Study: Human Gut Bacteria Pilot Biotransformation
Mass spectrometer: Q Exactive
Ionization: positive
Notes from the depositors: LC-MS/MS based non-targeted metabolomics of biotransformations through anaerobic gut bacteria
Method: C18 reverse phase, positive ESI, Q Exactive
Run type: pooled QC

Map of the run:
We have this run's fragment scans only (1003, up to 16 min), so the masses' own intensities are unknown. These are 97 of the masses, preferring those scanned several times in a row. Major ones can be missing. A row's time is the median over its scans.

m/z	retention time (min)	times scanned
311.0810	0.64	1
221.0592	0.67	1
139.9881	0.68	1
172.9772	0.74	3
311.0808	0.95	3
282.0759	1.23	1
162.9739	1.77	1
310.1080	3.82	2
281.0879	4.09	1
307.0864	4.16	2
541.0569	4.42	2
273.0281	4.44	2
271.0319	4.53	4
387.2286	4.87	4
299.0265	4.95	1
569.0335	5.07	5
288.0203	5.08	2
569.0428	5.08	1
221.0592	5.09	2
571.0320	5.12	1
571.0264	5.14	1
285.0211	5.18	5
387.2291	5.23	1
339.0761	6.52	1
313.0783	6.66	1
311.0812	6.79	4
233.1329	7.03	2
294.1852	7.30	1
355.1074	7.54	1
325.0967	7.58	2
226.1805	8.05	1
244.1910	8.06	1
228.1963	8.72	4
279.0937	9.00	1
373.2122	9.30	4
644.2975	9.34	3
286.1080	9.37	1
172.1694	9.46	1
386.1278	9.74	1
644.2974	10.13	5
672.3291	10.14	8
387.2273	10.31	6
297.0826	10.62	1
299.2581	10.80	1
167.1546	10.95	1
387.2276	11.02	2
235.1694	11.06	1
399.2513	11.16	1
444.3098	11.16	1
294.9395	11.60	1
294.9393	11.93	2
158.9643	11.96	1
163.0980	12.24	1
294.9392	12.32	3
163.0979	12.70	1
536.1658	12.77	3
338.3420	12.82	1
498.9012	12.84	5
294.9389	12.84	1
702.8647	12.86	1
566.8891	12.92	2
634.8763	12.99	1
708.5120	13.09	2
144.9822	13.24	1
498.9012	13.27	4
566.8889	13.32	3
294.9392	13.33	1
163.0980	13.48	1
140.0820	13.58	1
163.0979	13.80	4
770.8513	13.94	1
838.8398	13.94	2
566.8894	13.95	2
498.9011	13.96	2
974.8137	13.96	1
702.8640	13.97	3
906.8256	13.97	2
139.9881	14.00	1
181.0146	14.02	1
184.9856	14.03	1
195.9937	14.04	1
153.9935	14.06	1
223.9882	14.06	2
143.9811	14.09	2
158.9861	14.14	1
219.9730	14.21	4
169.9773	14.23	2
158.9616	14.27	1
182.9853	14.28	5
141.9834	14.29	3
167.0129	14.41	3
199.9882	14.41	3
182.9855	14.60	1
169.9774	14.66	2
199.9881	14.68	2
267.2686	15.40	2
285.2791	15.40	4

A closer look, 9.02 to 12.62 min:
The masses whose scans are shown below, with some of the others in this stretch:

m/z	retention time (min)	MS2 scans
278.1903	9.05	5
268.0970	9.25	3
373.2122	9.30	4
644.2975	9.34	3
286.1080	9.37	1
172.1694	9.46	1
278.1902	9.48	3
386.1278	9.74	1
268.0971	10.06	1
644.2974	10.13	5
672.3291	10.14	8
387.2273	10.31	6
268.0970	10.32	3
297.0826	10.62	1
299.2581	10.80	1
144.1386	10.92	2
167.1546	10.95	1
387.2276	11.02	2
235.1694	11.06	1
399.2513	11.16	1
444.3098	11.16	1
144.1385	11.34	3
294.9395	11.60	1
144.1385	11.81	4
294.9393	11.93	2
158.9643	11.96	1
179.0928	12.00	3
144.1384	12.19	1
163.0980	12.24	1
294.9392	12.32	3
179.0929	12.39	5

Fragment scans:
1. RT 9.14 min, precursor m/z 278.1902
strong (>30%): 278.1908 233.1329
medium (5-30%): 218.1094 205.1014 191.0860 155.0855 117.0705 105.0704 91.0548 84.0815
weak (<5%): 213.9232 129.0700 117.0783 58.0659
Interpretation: The ion is C20H24N+. Class: Dibenzocycloheptenes.
Peaks:
58.0659 = C3H8N+
84.0815 = C5H10N+
91.0548 = C7H7+
105.0704 = C8H9+
117.0705 = C9H9+
129.0700 = C10H9+
155.0855 = C12H11+
191.0860 = C15H11+ (C5H13N lost)
205.1014 = C16H13+ (C4H11N lost)
218.1094 = C17H14+•
233.1329 = C18H17+ (C2H7N lost)
278.1908 = C20H24N+ precursor

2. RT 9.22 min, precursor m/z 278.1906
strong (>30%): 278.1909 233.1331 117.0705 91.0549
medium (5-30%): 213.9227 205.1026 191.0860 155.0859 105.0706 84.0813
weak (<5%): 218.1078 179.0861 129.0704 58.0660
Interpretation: [M+H]+, C20H23N, CN(C)CCC=C1c2ccccc2CCc2ccccc21, Amitriptyline [level 2].
Peaks:
58.0660 = C3H8N+ dimethyliminium
84.0813 = C5H10N+
91.0549 = C7H7+ benzyl/tropylium
105.0706 = C8H9+
117.0705 = C9H9+
129.0704 = C10H9+
155.0859 = C12H11+
179.0861 = C14H11+ (C6H13N lost)
191.0860 = C15H11+ (C5H13N lost)
205.1026 = C16H13+ (*C=C1c2ccccc2CCc2ccccc21)
233.1331 = C18H17+ (C2H7N lost)
278.1909 = C20H24N+ precursor

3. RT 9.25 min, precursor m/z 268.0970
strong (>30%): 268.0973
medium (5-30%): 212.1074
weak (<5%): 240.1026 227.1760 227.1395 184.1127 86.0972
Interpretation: The ion is C16H14NO3+. Class: Coumarins and derivatives.
Peaks:
184.1127 = C13H14N+ (C3O3 lost)
212.1074 = C14H14NO+ (C2O2 lost)
240.1026 = C15H14NO2+ (CO lost)
268.0973 = C16H14NO3+ precursor

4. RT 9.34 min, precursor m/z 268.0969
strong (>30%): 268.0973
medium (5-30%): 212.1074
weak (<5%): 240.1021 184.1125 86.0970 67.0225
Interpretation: The ion is C16H14NO3+. Class: Coumarins and derivatives.
Peaks:
184.1125 = C13H14N+ (C3O3 lost)
212.1074 = C14H14NO+ (C2O2 lost)
240.1021 = C15H14NO2+ (CO lost)
268.0973 = C16H14NO3+ precursor

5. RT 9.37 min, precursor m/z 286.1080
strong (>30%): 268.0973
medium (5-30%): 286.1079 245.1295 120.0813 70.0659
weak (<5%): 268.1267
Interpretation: The ion is C16H16NO4+.
Peaks:
70.0659 = C4H8N+
120.0813 = C8H10N+
268.0973 = C16H14NO3+ (H2O lost)
286.1079 = C16H16NO4+ precursor

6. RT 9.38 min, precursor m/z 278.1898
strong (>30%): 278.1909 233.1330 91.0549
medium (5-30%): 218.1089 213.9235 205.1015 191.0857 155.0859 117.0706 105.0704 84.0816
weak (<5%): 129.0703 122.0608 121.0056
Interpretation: The ion is C20H24N+. Class: Dibenzocycloheptenes.
Peaks:
84.0816 = C5H10N+
91.0549 = C7H7+
105.0704 = C8H9+
117.0706 = C9H9+
129.0703 = C10H9+
155.0859 = C12H11+
191.0857 = C15H11+ (C5H13N lost)
205.1015 = C16H13+ (C4H11N lost)
233.1330 = C18H17+ (C2H7N lost)
278.1909 = C20H24N+ precursor

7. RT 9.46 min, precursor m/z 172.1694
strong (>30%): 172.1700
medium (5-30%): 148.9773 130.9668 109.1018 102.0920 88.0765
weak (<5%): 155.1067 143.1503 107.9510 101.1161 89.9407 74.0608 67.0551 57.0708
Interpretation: Ion C10H22NO+, likely [M+H]+ of C10H21NO; structure open.
Possible structures for C10H21NO [M+H]+ (probability):
Decanamide, CCCCCCCCCC(N)=O 12%
N,N-Dimethyloctanamide, CCCCCCCC(=O)N(C)C 7%
other 81%
Peaks:
57.0708 = C4H9+
67.0551 = C5H7+
74.0608 = C3H8NO+ (C7H14 lost)
88.0765 = C4H10NO+ (C6H12 lost)
102.0920 = C5H12NO+ (C5H10 lost)
109.1018 = C8H13+
172.1700 = C10H22NO+ precursor

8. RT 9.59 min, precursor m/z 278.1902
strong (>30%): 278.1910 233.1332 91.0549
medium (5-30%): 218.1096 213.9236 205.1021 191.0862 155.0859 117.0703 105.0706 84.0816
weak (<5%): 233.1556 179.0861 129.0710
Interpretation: Level 2: Amitriptyline | C20H23N | [M+H]+ | CN(C)CCC=C1c2ccccc2CCc2ccccc21 A positional isomer or stereoisomer could give the same spectrum. Compound class: Benzenoids / Dibenzocycloheptenes.
Peaks:
84.0816 = C5H10N+
91.0549 = C7H7+ benzyl/tropylium
105.0706 = C8H9+
117.0703 = C9H9+
129.0710 = C10H9+
155.0859 = C12H11+
179.0861 = C14H11+ (C6H13N lost)
191.0862 = C15H11+ (C5H13N lost)
205.1021 = C16H13+ (*C=C1c2ccccc2CCc2ccccc21)
218.1096 = C17H14+•
233.1332 = C18H17+ (C2H7N lost)
278.1910 = C20H24N+ precursor

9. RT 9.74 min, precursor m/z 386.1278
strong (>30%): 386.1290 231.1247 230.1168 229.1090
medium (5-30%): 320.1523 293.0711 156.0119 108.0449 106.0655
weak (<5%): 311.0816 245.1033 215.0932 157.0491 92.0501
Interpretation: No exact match. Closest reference: Sulfapyrazole, Cc1cc(NS(=O)(=O)c2ccc(N)cc2)n(-c2ccccc2)n1 ([M+H]+ 329.1067), shifted by +57.0215 (+C2H3NO). That gives C18H19N5O3S ([M+H]+). The link is tentative.
Peaks:
92.0501 = C6H6N+
106.0655 = C7H8N+
108.0449 = C6H6NO+
156.0119 = C6H6NO2S+
215.0932 = C11H11N4O+
229.1090 = C12H13N4O+
230.1168 = C12H14N4O+•
231.1247 = C12H15N4O+
293.0711 = C12H13N4O3S+ (C6H7N lost)
386.1290 = C18H20N5O3S+ precursor

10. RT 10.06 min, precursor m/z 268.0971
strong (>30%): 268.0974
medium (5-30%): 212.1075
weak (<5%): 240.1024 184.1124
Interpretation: The ion is C16H14NO3+. Class: Coumarins and derivatives.
Peaks:
184.1124 = C13H14N+ (C3O3 lost)
212.1075 = C14H14NO+ (C2O2 lost)
240.1024 = C15H14NO2+ (CO lost)
268.0974 = C16H14NO3+ precursor

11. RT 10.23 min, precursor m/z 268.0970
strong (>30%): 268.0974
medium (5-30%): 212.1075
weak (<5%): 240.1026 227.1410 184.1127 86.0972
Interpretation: The ion is C16H14NO3+. Class: Coumarins and derivatives.
Peaks:
184.1127 = C13H14N+ (C3O3 lost)
212.1075 = C14H14NO+ (C2O2 lost)
240.1026 = C15H14NO2+ (CO lost)
268.0974 = C16H14NO3+ precursor

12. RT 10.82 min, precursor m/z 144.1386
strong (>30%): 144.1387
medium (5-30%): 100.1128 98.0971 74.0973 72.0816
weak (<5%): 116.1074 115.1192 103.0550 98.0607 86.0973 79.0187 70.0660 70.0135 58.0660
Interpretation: Ion C8H18NO+, likely [M+H]+ of C8H17NO; structure open.
Possible structures for C8H17NO [M+H]+ (probability):
3-(diethylamino)butan-2-one, CCN(CC)C(C)C(C)=O 26%
other 74%
Peaks:
58.0660 = C3H8N+ (C5H10O lost)
70.0660 = C4H8N+ (C4H10O lost)
72.0816 = C4H10N+ (C4H8O lost)
74.0973 = C4H12N+ (C4H6O lost)
86.0973 = C5H12N+ (C3H6O lost)
98.0971 = C6H12N+ (C2H6O lost)
100.1128 = C6H14N+ (C2H4O lost)
116.1074 = C6H14NO+ (C2H4 lost)
144.1387 = C8H18NO+ precursor

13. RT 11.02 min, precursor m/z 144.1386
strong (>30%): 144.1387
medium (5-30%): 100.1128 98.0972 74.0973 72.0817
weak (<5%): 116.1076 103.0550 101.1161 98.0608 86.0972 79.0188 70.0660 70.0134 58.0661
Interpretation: Ion C8H18NO+, likely [M+H]+ of C8H17NO; structure open.
Possible structures for C8H17NO [M+H]+ (probability):
3-(diethylamino)butan-2-one, CCN(CC)C(C)C(C)=O 26%
other 74%
Peaks:
58.0661 = C3H8N+ (C5H10O lost)
70.0660 = C4H8N+ (C4H10O lost)
72.0817 = C4H10N+ (C4H8O lost)
74.0973 = C4H12N+ (C4H6O lost)
86.0972 = C5H12N+ (C3H6O lost)
98.0972 = C6H12N+ (C2H6O lost)
100.1128 = C6H14N+ (C2H4O lost)
116.1076 = C6H14NO+ (C2H4 lost)
144.1387 = C8H18NO+ precursor

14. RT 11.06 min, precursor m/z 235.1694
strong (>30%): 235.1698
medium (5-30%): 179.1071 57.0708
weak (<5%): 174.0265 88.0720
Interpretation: Ion C15H23O2+, likely [M+H]+ of C15H22O2; structure open.
Possible structures for C15H22O2 [M+H]+ (probability):
3,5-Ditert-butyl-4-hydroxybenzaldehyde, CC(C)(C)c1cc(C=O)cc(C(C)(C)C)c1O 32%
butan-2-yl 4-tert-butylbenzoate, CCC(C)OC(=O)c1ccc(C(C)(C)C)cc1 6%
3,5-Di-tert-butylsalicylaldehyde, CC(C)(C)c1cc(C=O)c(O)c(C(C)(C)C)c1 4%
other 58%
Peaks:
57.0708 = C4H9+
179.1071 = C11H15O2+ (C4H8 lost)
235.1698 = C15H23O2+ precursor

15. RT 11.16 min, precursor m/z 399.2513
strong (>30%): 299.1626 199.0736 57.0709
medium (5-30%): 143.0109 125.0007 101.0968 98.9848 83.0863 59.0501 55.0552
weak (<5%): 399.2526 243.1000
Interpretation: Tri(butoxyethyl)phosphate, CCCCOCCOP(=O)(OCCOCCCC)OCCOCCCC; C18H39O7P, [M+H]+. No standard was run. Class: Organic phosphoric acids and derivatives.
Possible structures for C18H39O7P [M+H]+ (probability):
Tri(butoxyethyl)phosphate, CCCCOCCOP(=O)(OCCOCCCC)OCCOCCCC 97%
other 3%
Peaks:
55.0552 = C4H7+
57.0709 = C4H9+ (*CCCC)
59.0501 = C3H7O+
83.0863 = C6H11+
98.9848 = H4O4P+
101.0968 = C6H13O+ (*CCOCCCC)
125.0007 = C2H6O4P+
143.0109 = C2H8O5P+
199.0736 = C6H16O5P+
299.1626 = C12H28O6P+ (*OP(=O)(OCCOCCCC)OCCOCCCC)
399.2526 = C18H40O7P+ precursor

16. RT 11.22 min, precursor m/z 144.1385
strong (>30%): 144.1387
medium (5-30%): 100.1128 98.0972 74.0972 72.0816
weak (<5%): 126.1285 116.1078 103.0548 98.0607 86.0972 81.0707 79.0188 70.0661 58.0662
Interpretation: Ion C8H18NO+, likely [M+H]+ of C8H17NO; structure open.
Possible structures for C8H17NO [M+H]+ (probability):
3-(diethylamino)butan-2-one, CCN(CC)C(C)C(C)=O 26%
other 74%
Peaks:
58.0662 = C3H8N+ (C5H10O lost)
70.0661 = C4H8N+ (C4H10O lost)
72.0816 = C4H10N+ (C4H8O lost)
74.0972 = C4H12N+ (C4H6O lost)
81.0707 = C6H9+
86.0972 = C5H12N+ (C3H6O lost)
98.0972 = C6H12N+ (C2H6O lost)
100.1128 = C6H14N+ (C2H4O lost)
116.1078 = C6H14NO+ (C2H4 lost)
126.1285 = C8H16N+ (H2O lost)
144.1387 = C8H18NO+ precursor

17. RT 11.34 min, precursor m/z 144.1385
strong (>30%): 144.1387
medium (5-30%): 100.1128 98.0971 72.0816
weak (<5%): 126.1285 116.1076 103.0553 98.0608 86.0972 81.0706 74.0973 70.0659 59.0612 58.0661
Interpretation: Ion C8H18NO+, likely [M+H]+ of C8H17NO; structure open.
Possible structures for C8H17NO [M+H]+ (probability):
3-(diethylamino)butan-2-one, CCN(CC)C(C)C(C)=O 26%
other 74%
Peaks:
58.0661 = C3H8N+ (C5H10O lost)
70.0659 = C4H8N+ (C4H10O lost)
72.0816 = C4H10N+ (C4H8O lost)
74.0973 = C4H12N+ (C4H6O lost)
81.0706 = C6H9+
86.0972 = C5H12N+ (C3H6O lost)
98.0971 = C6H12N+ (C2H6O lost)
100.1128 = C6H14N+ (C2H4O lost)
116.1076 = C6H14NO+ (C2H4 lost)
126.1285 = C8H16N+ (H2O lost)
144.1387 = C8H18NO+ precursor

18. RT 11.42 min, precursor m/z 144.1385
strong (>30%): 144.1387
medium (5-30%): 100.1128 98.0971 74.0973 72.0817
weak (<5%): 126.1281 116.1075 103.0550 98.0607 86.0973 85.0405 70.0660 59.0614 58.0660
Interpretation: Ion C8H18NO+, likely [M+H]+ of C8H17NO; structure open.
Possible structures for C8H17NO [M+H]+ (probability):
3-(diethylamino)butan-2-one, CCN(CC)C(C)C(C)=O 26%
other 74%
Peaks:
58.0660 = C3H8N+ (C5H10O lost)
70.0660 = C4H8N+ (C4H10O lost)
72.0817 = C4H10N+ (C4H8O lost)
74.0973 = C4H12N+ (C4H6O lost)
86.0973 = C5H12N+ (C3H6O lost)
98.0971 = C6H12N+ (C2H6O lost)
100.1128 = C6H14N+ (C2H4O lost)
116.1075 = C6H14NO+ (C2H4 lost)
126.1281 = C8H16N+ (H2O lost)
144.1387 = C8H18NO+ precursor

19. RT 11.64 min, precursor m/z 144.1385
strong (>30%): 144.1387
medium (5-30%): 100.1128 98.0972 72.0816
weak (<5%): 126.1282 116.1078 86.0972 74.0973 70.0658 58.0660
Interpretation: Ion C8H18NO+, likely [M+H]+ of C8H17NO; structure open.
Possible structures for C8H17NO [M+H]+ (probability):
3-(diethylamino)butan-2-one, CCN(CC)C(C)C(C)=O 26%
other 74%
Peaks:
58.0660 = C3H8N+ (C5H10O lost)
70.0658 = C4H8N+ (C4H10O lost)
72.0816 = C4H10N+ (C4H8O lost)
74.0973 = C4H12N+ (C4H6O lost)
86.0972 = C5H12N+ (C3H6O lost)
98.0972 = C6H12N+ (C2H6O lost)
100.1128 = C6H14N+ (C2H4O lost)
116.1078 = C6H14NO+ (C2H4 lost)
126.1282 = C8H16N+ (H2O lost)
144.1387 = C8H18NO+ precursor

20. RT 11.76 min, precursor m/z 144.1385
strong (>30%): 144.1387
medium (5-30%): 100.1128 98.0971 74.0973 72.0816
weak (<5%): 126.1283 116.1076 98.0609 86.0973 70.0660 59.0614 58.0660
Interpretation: Ion C8H18NO+, likely [M+H]+ of C8H17NO; structure open.
Possible structures for C8H17NO [M+H]+ (probability):
3-(diethylamino)butan-2-one, CCN(CC)C(C)C(C)=O 26%
other 74%
Peaks:
58.0660 = C3H8N+ (C5H10O lost)
70.0660 = C4H8N+ (C4H10O lost)
72.0816 = C4H10N+ (C4H8O lost)
74.0973 = C4H12N+ (C4H6O lost)
86.0973 = C5H12N+ (C3H6O lost)
98.0971 = C6H12N+ (C2H6O lost)
100.1128 = C6H14N+ (C2H4O lost)
116.1076 = C6H14NO+ (C2H4 lost)
126.1283 = C8H16N+ (H2O lost)
144.1387 = C8H18NO+ precursor

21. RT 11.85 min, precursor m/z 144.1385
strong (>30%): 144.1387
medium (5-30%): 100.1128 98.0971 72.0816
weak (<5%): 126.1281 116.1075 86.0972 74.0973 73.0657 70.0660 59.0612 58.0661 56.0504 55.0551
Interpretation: Ion C8H18NO+, likely [M+H]+ of C8H17NO; structure open.
Possible structures for C8H17NO [M+H]+ (probability):
3-(diethylamino)butan-2-one, CCN(CC)C(C)C(C)=O 26%
other 74%
Peaks:
55.0551 = C4H7+ (C4H11NO lost)
56.0504 = C3H6N+ (C5H12O lost)
58.0661 = C3H8N+ (C5H10O lost)
70.0660 = C4H8N+ (C4H10O lost)
72.0816 = C4H10N+ (C4H8O lost)
73.0657 = C4H9O+ (C4H9N lost)
74.0973 = C4H12N+ (C4H6O lost)
86.0972 = C5H12N+ (C3H6O lost)
98.0971 = C6H12N+ (C2H6O lost)
100.1128 = C6H14N+ (C2H4O lost)
116.1075 = C6H14NO+ (C2H4 lost)
126.1281 = C8H16N+ (H2O lost)
144.1387 = C8H18NO+ precursor

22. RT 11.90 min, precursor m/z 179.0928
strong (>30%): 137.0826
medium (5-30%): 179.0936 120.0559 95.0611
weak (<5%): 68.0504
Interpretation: Ion C8H11N4O+, likely [M+H]+ of C8H10N4O; structure open.
Peaks:
68.0504 = C4H6N+
95.0611 = C5H7N2+ (C3H4N2O lost)
120.0559 = C6H6N3+ (C2H5NO lost)
137.0826 = C6H9N4+ (C2H2O lost)
179.0936 = C8H11N4O+ precursor

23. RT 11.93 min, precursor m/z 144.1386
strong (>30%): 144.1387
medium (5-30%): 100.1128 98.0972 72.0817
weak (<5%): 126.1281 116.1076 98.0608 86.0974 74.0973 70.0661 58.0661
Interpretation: Ion C8H18NO+, likely [M+H]+ of C8H17NO; structure open.
Possible structures for C8H17NO [M+H]+ (probability):
3-(diethylamino)butan-2-one, CCN(CC)C(C)C(C)=O 26%
other 74%
Peaks:
58.0661 = C3H8N+ (C5H10O lost)
70.0661 = C4H8N+ (C4H10O lost)
72.0817 = C4H10N+ (C4H8O lost)
74.0973 = C4H12N+ (C4H6O lost)
86.0974 = C5H12N+ (C3H6O lost)
98.0972 = C6H12N+ (C2H6O lost)
100.1128 = C6H14N+ (C2H4O lost)
116.1076 = C6H14NO+ (C2H4 lost)
126.1281 = C8H16N+ (H2O lost)
144.1387 = C8H18NO+ precursor

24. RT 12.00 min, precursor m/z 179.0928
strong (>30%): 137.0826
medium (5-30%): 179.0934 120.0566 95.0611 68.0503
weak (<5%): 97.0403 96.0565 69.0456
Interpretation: The ion is C8H11N4O+.
Peaks:
68.0503 = C4H6N+
69.0456 = C3H5N2+
95.0611 = C5H7N2+ (C3H4N2O lost)
97.0403 = C4H5N2O+ (C4H6N2 lost)
120.0566 = C6H6N3+ (C2H5NO lost)
137.0826 = C6H9N4+ (C2H2O lost)
179.0934 = C8H11N4O+ precursor

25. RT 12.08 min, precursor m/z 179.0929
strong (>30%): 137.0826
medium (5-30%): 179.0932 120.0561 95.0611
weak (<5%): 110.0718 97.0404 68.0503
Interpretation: The ion is C8H11N4O+.
Peaks:
68.0503 = C4H6N+
95.0611 = C5H7N2+ (C3H4N2O lost)
97.0404 = C4H5N2O+ (C4H6N2 lost)
120.0561 = C6H6N3+ (C2H5NO lost)
137.0826 = C6H9N4+ (C2H2O lost)
179.0932 = C8H11N4O+ precursor

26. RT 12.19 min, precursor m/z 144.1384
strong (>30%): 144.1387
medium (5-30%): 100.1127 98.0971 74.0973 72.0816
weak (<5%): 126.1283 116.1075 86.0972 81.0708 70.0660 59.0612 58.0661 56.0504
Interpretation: Ion C8H18NO+, likely [M+H]+ of C8H17NO; structure open.
Possible structures for C8H17NO [M+H]+ (probability):
3-(diethylamino)butan-2-one, CCN(CC)C(C)C(C)=O 26%
other 74%
Peaks:
56.0504 = C3H6N+ (C5H12O lost)
58.0661 = C3H8N+ (C5H10O lost)
70.0660 = C4H8N+ (C4H10O lost)
72.0816 = C4H10N+ (C4H8O lost)
74.0973 = C4H12N+ (C4H6O lost)
81.0708 = C6H9+
86.0972 = C5H12N+ (C3H6O lost)
98.0971 = C6H12N+ (C2H6O lost)
100.1127 = C6H14N+ (C2H4O lost)
116.1075 = C6H14NO+ (C2H4 lost)
126.1283 = C8H16N+ (H2O lost)
144.1387 = C8H18NO+ precursor

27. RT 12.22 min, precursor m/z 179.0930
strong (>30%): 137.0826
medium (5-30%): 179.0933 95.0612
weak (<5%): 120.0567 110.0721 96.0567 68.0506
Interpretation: The ion is C8H11N4O+.
Peaks:
95.0612 = C5H7N2+ (C3H4N2O lost)
120.0567 = C6H6N3+ (C2H5NO lost)
137.0826 = C6H9N4+ (C2H2O lost)
179.0933 = C8H11N4O+ precursor

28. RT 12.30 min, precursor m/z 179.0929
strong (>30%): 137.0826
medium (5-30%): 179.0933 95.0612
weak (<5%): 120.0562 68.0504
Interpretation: The ion is C8H11N4O+.
Peaks:
68.0504 = C4H6N+
95.0612 = C5H7N2+ (C3H4N2O lost)
137.0826 = C6H9N4+ (C2H2O lost)
179.0933 = C8H11N4O+ precursor

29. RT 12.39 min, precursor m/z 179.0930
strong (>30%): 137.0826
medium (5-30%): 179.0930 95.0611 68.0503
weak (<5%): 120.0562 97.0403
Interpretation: Ion C8H11N4O+, likely [M+H]+ of C8H10N4O; structure open.
Peaks:
68.0503 = C4H6N+
95.0611 = C5H7N2+ (C3H4N2O lost)
97.0403 = C4H5N2O+ (C4H6N2 lost)
120.0562 = C6H6N3+ (C2H5NO lost)
137.0826 = C6H9N4+ (C2H2O lost)
179.0930 = C8H11N4O+ precursor

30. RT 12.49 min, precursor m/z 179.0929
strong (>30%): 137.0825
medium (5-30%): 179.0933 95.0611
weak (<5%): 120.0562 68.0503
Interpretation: The ion is C8H11N4O+.
Peaks:
95.0611 = C5H7N2+ (C3H4N2O lost)
120.0562 = C6H6N3+ (C2H5NO lost)
137.0825 = C6H9N4+ (C2H2O lost)
179.0933 = C8H11N4O+ precursor

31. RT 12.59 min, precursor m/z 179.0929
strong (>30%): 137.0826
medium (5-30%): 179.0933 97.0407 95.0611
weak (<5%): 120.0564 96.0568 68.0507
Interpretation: The ion is C8H11N4O+.
Peaks:
95.0611 = C5H7N2+ (C3H4N2O lost)
96.0568 = C4H6N3+ (C4H5NO lost)
97.0407 = C4H5N2O+ (C4H6N2 lost)
120.0564 = C6H6N3+ (C2H5NO lost)
137.0826 = C6H9N4+ (C2H2O lost)
179.0933 = C8H11N4O+ precursor

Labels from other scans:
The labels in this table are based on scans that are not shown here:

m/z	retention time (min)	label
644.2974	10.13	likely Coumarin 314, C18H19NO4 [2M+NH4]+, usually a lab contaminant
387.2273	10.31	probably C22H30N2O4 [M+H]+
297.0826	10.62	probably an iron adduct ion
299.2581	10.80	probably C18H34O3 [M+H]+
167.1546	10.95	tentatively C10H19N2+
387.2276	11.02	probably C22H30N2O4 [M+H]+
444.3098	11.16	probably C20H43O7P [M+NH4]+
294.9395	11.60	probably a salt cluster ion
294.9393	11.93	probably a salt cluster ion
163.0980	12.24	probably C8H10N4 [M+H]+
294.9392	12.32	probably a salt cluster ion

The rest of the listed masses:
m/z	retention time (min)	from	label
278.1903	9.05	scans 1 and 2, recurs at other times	putatively Amitriptyline, C20H23N [M+H]+ (perhaps background, or a peak's tail)
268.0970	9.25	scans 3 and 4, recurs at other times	C16H14NO3+ (perhaps background, or a peak's tail)
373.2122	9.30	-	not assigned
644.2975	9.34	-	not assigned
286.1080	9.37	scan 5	C16H16NO4+
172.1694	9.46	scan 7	probably C10H21NO [M+H]+
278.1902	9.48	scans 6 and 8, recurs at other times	putatively Amitriptyline, C20H23N [M+H]+ (perhaps background, or a peak's tail)
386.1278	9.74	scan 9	probably C18H19N5O3S [M+H]+
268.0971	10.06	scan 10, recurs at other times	C16H14NO3+ (perhaps background, or a peak's tail)
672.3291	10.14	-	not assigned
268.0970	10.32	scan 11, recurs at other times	C16H14NO3+ (perhaps background, or a peak's tail)
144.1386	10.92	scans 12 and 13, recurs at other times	probably C8H17NO [M+H]+ (perhaps background, or a peak's tail)
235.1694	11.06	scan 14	probably C15H22O2 [M+H]+
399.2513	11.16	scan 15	Tri(butoxyethyl)phosphate, C18H39O7P [M+H]+, usually a lab contaminant
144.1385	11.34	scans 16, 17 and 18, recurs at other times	probably C8H17NO [M+H]+ (perhaps background, or a peak's tail)
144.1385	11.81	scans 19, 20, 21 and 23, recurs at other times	probably C8H17NO [M+H]+ (perhaps background, or a peak's tail)
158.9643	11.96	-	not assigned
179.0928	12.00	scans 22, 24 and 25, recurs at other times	probably C8H10N4O [M+H]+ (perhaps background, or a peak's tail)
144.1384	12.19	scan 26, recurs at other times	probably C8H17NO [M+H]+ (perhaps background, or a peak's tail)
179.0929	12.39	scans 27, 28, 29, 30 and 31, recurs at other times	probably C8H10N4O [M+H]+ (perhaps background, or a peak's tail)